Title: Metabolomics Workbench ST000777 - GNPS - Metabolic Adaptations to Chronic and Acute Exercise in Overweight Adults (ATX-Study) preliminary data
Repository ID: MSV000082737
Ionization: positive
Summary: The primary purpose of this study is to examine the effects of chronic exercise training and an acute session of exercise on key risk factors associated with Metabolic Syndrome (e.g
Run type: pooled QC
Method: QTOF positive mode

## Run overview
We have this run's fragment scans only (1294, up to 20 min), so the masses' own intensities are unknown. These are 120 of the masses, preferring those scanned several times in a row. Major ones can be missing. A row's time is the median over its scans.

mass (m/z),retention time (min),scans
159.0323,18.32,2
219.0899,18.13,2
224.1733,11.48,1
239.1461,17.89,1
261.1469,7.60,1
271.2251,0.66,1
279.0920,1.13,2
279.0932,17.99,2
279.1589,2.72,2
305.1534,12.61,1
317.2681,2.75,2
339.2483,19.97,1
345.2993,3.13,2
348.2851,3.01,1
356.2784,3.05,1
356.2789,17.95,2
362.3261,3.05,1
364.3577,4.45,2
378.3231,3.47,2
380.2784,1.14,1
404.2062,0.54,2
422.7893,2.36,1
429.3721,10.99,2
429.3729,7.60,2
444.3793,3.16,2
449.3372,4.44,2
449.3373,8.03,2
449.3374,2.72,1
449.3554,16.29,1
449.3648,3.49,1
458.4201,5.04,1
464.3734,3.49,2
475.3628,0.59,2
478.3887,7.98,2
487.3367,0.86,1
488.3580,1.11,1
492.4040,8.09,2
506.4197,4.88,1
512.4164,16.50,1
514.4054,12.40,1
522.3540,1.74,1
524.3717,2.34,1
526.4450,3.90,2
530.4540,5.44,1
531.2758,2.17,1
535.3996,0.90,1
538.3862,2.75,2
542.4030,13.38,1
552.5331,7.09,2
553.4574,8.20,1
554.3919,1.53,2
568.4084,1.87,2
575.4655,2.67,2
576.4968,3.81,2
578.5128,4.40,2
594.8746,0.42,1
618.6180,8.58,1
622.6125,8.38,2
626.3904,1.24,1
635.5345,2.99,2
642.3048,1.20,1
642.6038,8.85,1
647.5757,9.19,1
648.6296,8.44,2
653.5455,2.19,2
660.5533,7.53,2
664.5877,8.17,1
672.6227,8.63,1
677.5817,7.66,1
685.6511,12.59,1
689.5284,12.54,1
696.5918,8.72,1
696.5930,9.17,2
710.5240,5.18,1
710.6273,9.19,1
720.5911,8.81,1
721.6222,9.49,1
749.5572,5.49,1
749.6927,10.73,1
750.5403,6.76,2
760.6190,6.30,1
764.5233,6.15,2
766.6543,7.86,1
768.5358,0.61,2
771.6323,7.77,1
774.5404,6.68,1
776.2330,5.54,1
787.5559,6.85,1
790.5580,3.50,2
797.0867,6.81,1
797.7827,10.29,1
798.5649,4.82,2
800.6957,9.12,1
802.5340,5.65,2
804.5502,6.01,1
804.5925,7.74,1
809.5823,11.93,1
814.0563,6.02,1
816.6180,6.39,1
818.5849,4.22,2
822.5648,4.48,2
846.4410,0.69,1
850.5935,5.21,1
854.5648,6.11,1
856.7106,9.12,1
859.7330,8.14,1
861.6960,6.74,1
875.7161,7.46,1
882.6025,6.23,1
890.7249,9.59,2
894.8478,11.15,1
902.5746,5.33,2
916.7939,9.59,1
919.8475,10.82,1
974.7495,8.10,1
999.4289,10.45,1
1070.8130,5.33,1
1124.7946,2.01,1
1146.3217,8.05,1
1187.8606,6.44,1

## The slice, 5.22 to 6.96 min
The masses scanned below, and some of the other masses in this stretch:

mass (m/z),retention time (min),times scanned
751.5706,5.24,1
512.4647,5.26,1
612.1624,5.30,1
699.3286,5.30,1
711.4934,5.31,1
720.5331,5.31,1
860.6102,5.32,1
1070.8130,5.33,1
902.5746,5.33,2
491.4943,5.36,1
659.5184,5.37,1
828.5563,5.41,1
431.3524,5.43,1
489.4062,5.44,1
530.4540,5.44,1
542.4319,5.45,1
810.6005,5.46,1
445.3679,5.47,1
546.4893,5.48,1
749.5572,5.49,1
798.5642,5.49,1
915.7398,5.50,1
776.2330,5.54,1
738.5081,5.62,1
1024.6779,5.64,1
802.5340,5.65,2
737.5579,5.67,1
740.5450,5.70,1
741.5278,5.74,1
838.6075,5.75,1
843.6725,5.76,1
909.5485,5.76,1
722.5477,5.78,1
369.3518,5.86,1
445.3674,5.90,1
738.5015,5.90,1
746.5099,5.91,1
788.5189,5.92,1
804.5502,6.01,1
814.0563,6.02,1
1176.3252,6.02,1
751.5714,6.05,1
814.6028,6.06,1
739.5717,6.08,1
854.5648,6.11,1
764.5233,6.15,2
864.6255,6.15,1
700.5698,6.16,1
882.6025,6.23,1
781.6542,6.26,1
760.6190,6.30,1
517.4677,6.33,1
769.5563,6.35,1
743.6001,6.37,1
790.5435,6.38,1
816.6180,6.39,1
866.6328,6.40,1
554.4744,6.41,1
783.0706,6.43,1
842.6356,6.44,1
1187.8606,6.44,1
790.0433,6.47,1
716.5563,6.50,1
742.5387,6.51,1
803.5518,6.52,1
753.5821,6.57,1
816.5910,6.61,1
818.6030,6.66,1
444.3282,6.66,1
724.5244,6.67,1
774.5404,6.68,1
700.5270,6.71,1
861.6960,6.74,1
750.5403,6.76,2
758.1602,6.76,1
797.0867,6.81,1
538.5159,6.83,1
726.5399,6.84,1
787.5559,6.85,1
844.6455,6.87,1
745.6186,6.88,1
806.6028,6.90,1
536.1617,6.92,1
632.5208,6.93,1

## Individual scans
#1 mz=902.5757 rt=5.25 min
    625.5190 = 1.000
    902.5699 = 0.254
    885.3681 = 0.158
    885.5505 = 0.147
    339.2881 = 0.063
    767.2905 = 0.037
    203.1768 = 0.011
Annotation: Lipid: PI 38:5 (C47H81O13P, [M+NH4]+).
Assigned peaks: 339.2881 C21H39O3+; 885.5505 C47H82O13P+ loss of NH3; 902.5699 C47H85NO13P+ (precursor)

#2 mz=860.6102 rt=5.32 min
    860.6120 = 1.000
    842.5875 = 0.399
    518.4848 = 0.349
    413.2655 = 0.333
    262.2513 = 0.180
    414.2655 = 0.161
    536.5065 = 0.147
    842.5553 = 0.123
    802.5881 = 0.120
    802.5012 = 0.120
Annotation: The ion is C46H86NO13+. A better scan would help confirm this.

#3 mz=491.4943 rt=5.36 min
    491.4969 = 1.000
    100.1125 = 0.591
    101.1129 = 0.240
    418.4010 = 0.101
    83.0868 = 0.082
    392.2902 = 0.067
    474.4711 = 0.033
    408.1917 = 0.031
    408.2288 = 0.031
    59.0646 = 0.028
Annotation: Ion C32H63N2O+, likely [M+H]+ of C32H62N2O; structure open. A better scan would help confirm this. (p = 0.76).
Assigned peaks: 100.1125 C6H14N+; 491.4969 C32H63N2O+ (precursor)
Structure candidates for C32H62N2O [M+H]+, most likely first: CCCCCCCCC=CCCCCCCCCCCCCC(=O)NC1CC(C)(C)NC(C)(C)C1 (in silico), p=11%; none of these, p=89%

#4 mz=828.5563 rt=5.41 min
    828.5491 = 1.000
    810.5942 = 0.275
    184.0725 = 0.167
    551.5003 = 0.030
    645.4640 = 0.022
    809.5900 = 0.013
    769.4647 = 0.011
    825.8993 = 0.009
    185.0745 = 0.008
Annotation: PC 40:9, C48H78NO8P, [M+H]+; phosphatidylcholine by its class-specific fragments. Only the total of carbons and double bonds is known.
Assigned peaks: 184.0725 C5H15NO4P+; 551.5003 C35H67O4+; 828.5491 C48H79NO8P+ (precursor)

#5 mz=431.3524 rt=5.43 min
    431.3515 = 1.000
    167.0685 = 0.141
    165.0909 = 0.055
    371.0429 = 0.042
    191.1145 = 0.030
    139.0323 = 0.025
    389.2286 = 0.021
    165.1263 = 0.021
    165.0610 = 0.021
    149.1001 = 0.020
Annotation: Best ion formula, uncertain: C28H47O3+. A better scan would help confirm this.

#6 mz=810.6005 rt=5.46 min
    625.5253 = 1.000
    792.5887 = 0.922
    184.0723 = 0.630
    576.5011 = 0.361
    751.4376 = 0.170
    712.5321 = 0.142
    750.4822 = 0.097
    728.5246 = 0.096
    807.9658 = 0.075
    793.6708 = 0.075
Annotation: [M+H]+ of PC 38:4, C46H84NO8P (rule-based lipid annotation).
Assigned peaks: 184.0723 C5H15NO4P+; 576.5011 C36H66NO4+; 712.5321 C40H75NO7P+ loss of C6H10O; 728.5246 C40H75NO8P+ loss of C6H10; 792.5887 C46H83NO7P+ loss of H2O

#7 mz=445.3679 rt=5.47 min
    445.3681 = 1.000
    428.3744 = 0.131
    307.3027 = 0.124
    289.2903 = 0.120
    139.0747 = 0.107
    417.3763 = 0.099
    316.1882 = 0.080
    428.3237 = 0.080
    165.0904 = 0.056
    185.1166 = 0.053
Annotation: Best ion formula, uncertain: C29H49O3+. The call may need more than this one scan.

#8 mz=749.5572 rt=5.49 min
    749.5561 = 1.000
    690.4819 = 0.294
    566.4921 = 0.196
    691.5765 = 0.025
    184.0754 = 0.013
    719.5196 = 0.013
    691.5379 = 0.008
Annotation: Ion C41H79N2NaO6P+, likely [M+Na]+ of C41H79N2O6P; structure open. (p = 0.99). Class: Sphingolipids.
Assigned peaks: 184.0754 C12H10NO+; 690.4819 C38H70NNaO6P+ loss of C3H9N; 749.5561 C41H79N2NaO6P+ (precursor)

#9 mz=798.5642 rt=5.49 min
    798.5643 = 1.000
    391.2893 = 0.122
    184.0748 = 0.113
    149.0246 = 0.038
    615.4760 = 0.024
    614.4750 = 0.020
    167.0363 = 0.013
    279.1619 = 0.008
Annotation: Likely the lipid PC 36:4;O (C44H80NO9P, [M+H]+). (p = 0.74).
Assigned peaks: 184.0748 C12H10NO+; 391.2893 C27H37NO+•; 798.5643 C44H81NO9P+ (precursor)

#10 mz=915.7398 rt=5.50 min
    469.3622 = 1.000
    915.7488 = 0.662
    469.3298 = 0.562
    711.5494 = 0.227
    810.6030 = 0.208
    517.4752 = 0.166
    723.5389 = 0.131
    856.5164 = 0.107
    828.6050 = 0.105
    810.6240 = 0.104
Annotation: Best ion formula, uncertain: C58H100NaO6+.

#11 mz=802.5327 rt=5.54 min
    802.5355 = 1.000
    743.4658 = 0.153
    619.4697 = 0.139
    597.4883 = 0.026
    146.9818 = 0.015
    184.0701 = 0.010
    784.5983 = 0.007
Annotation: Likely the lipid PC 36:5 (C44H78NO8P, [M+Na]+). (p = 0.86).
Assigned peaks: 146.9818 C2H5NaO4P+; 743.4658 C41H69NaO8P+ loss of C3H9N; 802.5355 C44H78NNaO8P+ (precursor)

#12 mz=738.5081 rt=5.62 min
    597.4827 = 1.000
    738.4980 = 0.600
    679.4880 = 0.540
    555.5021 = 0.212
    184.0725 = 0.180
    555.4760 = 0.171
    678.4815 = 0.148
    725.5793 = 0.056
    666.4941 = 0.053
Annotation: Best ion formula, uncertain: C41H73NO8P+. (p = 0.57).
Assigned peaks: 184.0725 C5H15NO4P+; 555.4760 C37H63O3+ loss of C4H10NO5P

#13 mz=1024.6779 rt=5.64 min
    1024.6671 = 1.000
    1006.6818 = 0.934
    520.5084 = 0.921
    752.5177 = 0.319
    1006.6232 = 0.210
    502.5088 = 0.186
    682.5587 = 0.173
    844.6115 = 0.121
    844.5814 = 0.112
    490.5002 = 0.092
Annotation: Best ion formula, uncertain: C52H98NO18+.

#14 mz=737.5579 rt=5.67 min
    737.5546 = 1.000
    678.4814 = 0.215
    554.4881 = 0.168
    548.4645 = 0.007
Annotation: Ion C40H79N2NaO6P+, likely [M+Na]+ of C40H79N2O6P; structure open. (p = 0.98).
Assigned peaks: 678.4814 C37H70NNaO6P+ loss of C3H9N; 737.5546 C40H79N2NaO6P+ (precursor)

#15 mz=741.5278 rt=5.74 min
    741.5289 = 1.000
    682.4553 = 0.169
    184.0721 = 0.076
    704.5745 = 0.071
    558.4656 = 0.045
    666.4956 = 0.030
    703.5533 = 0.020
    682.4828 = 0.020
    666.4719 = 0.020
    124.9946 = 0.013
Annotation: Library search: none. No confident formula. Losses from the precursor: C3H9N to 682.4553, C2H5NO2 to 666.4956.

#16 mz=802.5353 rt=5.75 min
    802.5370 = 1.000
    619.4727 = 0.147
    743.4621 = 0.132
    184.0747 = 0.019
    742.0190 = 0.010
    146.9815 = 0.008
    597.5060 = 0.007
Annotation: Likely the lipid PC 36:5 (C44H78NO8P, [M+Na]+). (p = 0.86).
Assigned peaks: 146.9815 C2H5NaO4P+; 184.0747 C12H10NO+; 743.4621 C41H69NaO8P+ loss of C3H9N; 802.5370 C44H78NNaO8P+ (precursor)

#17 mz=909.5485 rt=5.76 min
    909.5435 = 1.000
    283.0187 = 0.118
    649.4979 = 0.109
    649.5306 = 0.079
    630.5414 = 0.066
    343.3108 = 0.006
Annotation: Ion C47H83NaO13P+, likely [M+Na]+ of C47H83O13P; structure open. (p = 0.78).
Assigned peaks: 283.0187 C6H13NaO9P+; 909.5435 C47H83NaO13P+ (precursor)

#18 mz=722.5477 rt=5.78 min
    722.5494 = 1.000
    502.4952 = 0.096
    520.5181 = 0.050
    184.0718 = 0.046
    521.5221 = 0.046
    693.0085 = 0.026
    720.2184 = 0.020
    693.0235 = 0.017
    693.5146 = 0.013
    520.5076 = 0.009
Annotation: Best ion formula, uncertain: C40H78NNaO6P+. Another ion of the same compound would help confirm this.

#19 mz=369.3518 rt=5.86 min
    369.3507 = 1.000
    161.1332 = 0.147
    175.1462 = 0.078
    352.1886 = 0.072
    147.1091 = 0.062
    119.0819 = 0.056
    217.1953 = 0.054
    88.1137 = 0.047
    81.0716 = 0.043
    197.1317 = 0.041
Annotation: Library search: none. No confident formula. Low-mass fragments fit 161.1332 C12H17+.

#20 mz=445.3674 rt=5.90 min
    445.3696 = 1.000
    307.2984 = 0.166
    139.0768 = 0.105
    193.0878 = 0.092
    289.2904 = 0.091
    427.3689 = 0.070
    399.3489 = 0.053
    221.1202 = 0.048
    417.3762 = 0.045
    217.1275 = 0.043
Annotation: Best ion formula, uncertain: C29H49O3+. The call may need more than this one scan.

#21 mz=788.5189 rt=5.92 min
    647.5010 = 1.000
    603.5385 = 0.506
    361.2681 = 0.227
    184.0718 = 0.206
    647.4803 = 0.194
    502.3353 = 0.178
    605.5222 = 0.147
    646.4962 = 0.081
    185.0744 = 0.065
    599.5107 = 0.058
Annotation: The ion is C45H75NO8P+.

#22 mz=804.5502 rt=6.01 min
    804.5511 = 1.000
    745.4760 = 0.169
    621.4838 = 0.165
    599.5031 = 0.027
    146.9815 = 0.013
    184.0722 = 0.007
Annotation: Ion C44H80NNaO8P+, likely [M+Na]+ of C44H80NO8P; structure open. (p = 0.74). Class: Glycerophospholipids.
Assigned peaks: 146.9815 C2H5NaO4P+; 745.4760 C41H71NaO8P+ loss of C3H9N; 804.5511 C44H80NNaO8P+ (precursor)

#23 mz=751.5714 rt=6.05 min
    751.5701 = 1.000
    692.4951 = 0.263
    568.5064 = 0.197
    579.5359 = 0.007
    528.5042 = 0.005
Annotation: Likely the lipid SM 36:2;O2 (C41H81N2O6P, [M+Na]+). (p = 0.82).
Assigned peaks: 692.4951 C38H72NNaO6P+ loss of C3H9N; 751.5701 C41H81N2NaO6P+ (precursor)

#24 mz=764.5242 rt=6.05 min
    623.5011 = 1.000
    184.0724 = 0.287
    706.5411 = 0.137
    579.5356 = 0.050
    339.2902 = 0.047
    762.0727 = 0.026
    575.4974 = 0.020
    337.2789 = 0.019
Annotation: The ion is C43H75NO8P+.

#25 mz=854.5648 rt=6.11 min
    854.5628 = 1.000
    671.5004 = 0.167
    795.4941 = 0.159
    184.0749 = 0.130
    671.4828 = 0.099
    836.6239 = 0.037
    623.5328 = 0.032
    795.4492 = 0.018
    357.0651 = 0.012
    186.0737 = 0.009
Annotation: Ion C48H82NNaO8P+, likely [M+Na]+ of C48H82NO8P; structure open. (p = 0.85).
Assigned peaks: 184.0749 C12H10NO+; 186.0737 C6H13NNaO4+; 795.4941 C45H73NaO8P+ loss of C3H9N; 854.5628 C48H82NNaO8P+ (precursor)

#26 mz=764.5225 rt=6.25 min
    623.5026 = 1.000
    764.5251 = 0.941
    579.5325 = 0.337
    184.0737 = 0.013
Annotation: The ion is C43H75NO8P+. A better scan would help confirm this.

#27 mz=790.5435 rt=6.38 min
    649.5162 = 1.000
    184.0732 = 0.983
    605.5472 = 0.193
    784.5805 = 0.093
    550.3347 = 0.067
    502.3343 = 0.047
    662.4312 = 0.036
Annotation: Best ion formula, uncertain: C45H77NO8P+. (p = 0.83). Class: Glycerophospholipids.
Assigned peaks: 184.0732 C5H15NO4P+; 605.5472 C39H73O4+ loss of C6H4NO4P

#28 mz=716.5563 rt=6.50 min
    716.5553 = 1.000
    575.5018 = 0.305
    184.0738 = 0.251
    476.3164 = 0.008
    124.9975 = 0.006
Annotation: Ion C40H79NO7P+, likely [M+H]+ of C40H78NO7P; structure open. (p = 0.91). Class: Glycerophospholipids.
Assigned peaks: 184.0738 C5H15NO4P+; 575.5018 C37H67O4+; 716.5553 C40H79NO7P+ (precursor)

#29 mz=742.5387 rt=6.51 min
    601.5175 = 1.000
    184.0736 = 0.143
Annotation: Best ion formula, uncertain: C41H77NO8P+. (p = 0.83). Class: Glycerophospholipids.
Assigned peaks: 184.0736 C5H15NO4P+; 601.5175 C39H69O4+ loss of C2H8NO4P

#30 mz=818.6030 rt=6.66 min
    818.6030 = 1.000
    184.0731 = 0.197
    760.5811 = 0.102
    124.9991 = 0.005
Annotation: Best ion formula, uncertain: C48H85NO7P+. (p = 0.64).
Assigned peaks: 184.0731 C5H15NO4P+; 760.5811 C46H81O6P+•; 818.6030 C48H85NO7P+ (precursor)

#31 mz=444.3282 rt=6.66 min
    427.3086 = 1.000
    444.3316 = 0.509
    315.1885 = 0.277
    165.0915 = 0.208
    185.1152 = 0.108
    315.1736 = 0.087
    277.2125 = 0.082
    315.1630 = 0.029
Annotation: The ion is C24H46NO6+. A better scan would help confirm this.

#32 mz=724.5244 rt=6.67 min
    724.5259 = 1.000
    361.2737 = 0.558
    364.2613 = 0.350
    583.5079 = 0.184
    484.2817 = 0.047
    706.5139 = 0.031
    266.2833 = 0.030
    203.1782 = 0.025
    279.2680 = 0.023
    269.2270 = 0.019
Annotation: Tentatively the lipid PE O-36:5 (C41H74NO7P, [M+H]+). (p = 0.59).
Assigned peaks: 203.1782 C15H23+; 266.2833 C18H36N+; 279.2680 C19H35O+; 361.2737 C23H37O3+; 364.2613 C18H39NO4P+; 484.2817 C25H43NO6P+; 583.5079 C39H67O3+ loss of C2H8NO4P; 706.5139 C41H73NO6P+ loss of H2O; 724.5259 C41H75NO7P+ (precursor)

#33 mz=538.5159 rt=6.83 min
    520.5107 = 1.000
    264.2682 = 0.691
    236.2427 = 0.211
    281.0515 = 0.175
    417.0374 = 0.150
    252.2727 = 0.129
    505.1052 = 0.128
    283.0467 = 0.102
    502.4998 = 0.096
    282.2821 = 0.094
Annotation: Tentatively the lipid Cer 34:1;O2 (C34H67NO3, [M+H]+). A better scan would help confirm this. (p = 0.57).
Assigned peaks: 264.2682 C18H34N+; 502.4998 C34H64NO+ loss of 2 H2O; 520.5107 C34H66NO2+ loss of H2O

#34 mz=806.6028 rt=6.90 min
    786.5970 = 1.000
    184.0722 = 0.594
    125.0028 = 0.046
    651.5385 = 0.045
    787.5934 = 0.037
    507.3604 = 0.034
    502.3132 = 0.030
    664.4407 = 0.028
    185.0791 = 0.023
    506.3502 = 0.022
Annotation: Best ion formula, uncertain: C47H85NO7P+. Another ion of the same compound would help confirm this.

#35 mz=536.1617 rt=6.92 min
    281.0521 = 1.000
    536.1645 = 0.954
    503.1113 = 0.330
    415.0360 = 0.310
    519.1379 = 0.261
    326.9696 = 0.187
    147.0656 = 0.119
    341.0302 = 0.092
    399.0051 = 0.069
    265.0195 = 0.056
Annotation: Reads as siloxane background ion. (p = 0.95)

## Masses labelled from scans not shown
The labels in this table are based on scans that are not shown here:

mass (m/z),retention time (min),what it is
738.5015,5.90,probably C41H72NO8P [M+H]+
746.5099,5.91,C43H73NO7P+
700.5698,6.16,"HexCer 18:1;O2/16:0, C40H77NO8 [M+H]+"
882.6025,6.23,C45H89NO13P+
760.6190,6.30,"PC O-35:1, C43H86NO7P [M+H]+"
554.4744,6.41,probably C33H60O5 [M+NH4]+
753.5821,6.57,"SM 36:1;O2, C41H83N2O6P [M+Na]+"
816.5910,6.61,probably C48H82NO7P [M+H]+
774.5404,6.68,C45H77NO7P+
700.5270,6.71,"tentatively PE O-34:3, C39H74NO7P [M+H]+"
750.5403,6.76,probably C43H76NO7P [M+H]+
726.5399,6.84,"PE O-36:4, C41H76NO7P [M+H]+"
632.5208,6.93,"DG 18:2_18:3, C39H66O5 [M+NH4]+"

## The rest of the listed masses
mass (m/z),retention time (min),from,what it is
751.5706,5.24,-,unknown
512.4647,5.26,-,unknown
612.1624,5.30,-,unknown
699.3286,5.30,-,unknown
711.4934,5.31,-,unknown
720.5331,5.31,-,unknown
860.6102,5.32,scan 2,probably C46H86NO13+
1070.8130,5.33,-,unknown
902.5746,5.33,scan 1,"PI 38:5, C47H81O13P [M+NH4]+"
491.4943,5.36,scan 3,probably C32H62N2O [M+H]+
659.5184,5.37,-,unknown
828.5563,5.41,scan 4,"PC 40:9, C48H78NO8P [M+H]+"
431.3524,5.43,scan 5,tentatively C28H47O3+
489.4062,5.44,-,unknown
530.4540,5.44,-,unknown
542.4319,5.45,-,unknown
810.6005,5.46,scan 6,"PC 38:4, C46H84NO8P [M+H]+"
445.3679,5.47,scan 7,tentatively C29H49O3+
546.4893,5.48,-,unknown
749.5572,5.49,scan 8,probably C41H79N2O6P [M+Na]+
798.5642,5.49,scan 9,"likely PC 36:4;O, C44H80NO9P [M+H]+"
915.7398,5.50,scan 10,tentatively C58H100NaO6+
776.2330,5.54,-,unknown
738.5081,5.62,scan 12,tentatively C41H73NO8P+
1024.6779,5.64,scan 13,tentatively C52H98NO18+
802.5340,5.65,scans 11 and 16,"likely PC 36:5, C44H78NO8P [M+Na]+"
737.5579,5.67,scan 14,probably C40H79N2O6P [M+Na]+
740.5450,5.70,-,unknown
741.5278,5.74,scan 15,unknown
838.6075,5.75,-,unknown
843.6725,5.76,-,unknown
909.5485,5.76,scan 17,probably C47H83O13P [M+Na]+
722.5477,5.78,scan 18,tentatively C40H78NNaO6P+
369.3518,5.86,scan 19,unknown
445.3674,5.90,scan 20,tentatively C29H49O3+
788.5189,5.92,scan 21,probably C45H75NO8P+
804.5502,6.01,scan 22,probably C44H80NO8P [M+Na]+
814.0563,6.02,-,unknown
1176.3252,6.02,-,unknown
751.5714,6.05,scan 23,"likely SM 36:2;O2, C41H81N2O6P [M+Na]+"
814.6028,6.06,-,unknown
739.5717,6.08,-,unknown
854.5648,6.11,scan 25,probably C48H82NO8P [M+Na]+
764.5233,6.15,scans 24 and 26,probably C43H75NO8P+
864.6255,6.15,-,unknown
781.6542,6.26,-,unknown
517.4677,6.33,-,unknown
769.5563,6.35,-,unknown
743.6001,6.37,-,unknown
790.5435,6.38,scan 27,tentatively C45H77NO8P+
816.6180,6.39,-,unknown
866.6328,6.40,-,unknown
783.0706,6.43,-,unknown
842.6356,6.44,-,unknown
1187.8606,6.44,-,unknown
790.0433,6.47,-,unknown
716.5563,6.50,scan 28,probably C40H78NO7P [M+H]+
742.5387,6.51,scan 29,tentatively C41H77NO8P+
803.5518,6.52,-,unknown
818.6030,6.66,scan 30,tentatively C48H85NO7P+
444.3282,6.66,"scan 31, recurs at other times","probably C24H46NO6+ (perhaps background, or a peak's tail)"
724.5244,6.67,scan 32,"tentatively PE O-36:5, C41H74NO7P [M+H]+"
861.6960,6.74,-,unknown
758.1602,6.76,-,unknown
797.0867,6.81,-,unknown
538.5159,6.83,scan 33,"tentatively Cer 34:1;O2, C34H67NO3 [M+H]+"
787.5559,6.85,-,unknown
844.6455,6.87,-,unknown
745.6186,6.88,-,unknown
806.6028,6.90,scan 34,tentatively C47H85NO7P+
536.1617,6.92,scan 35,probably a siloxane background ion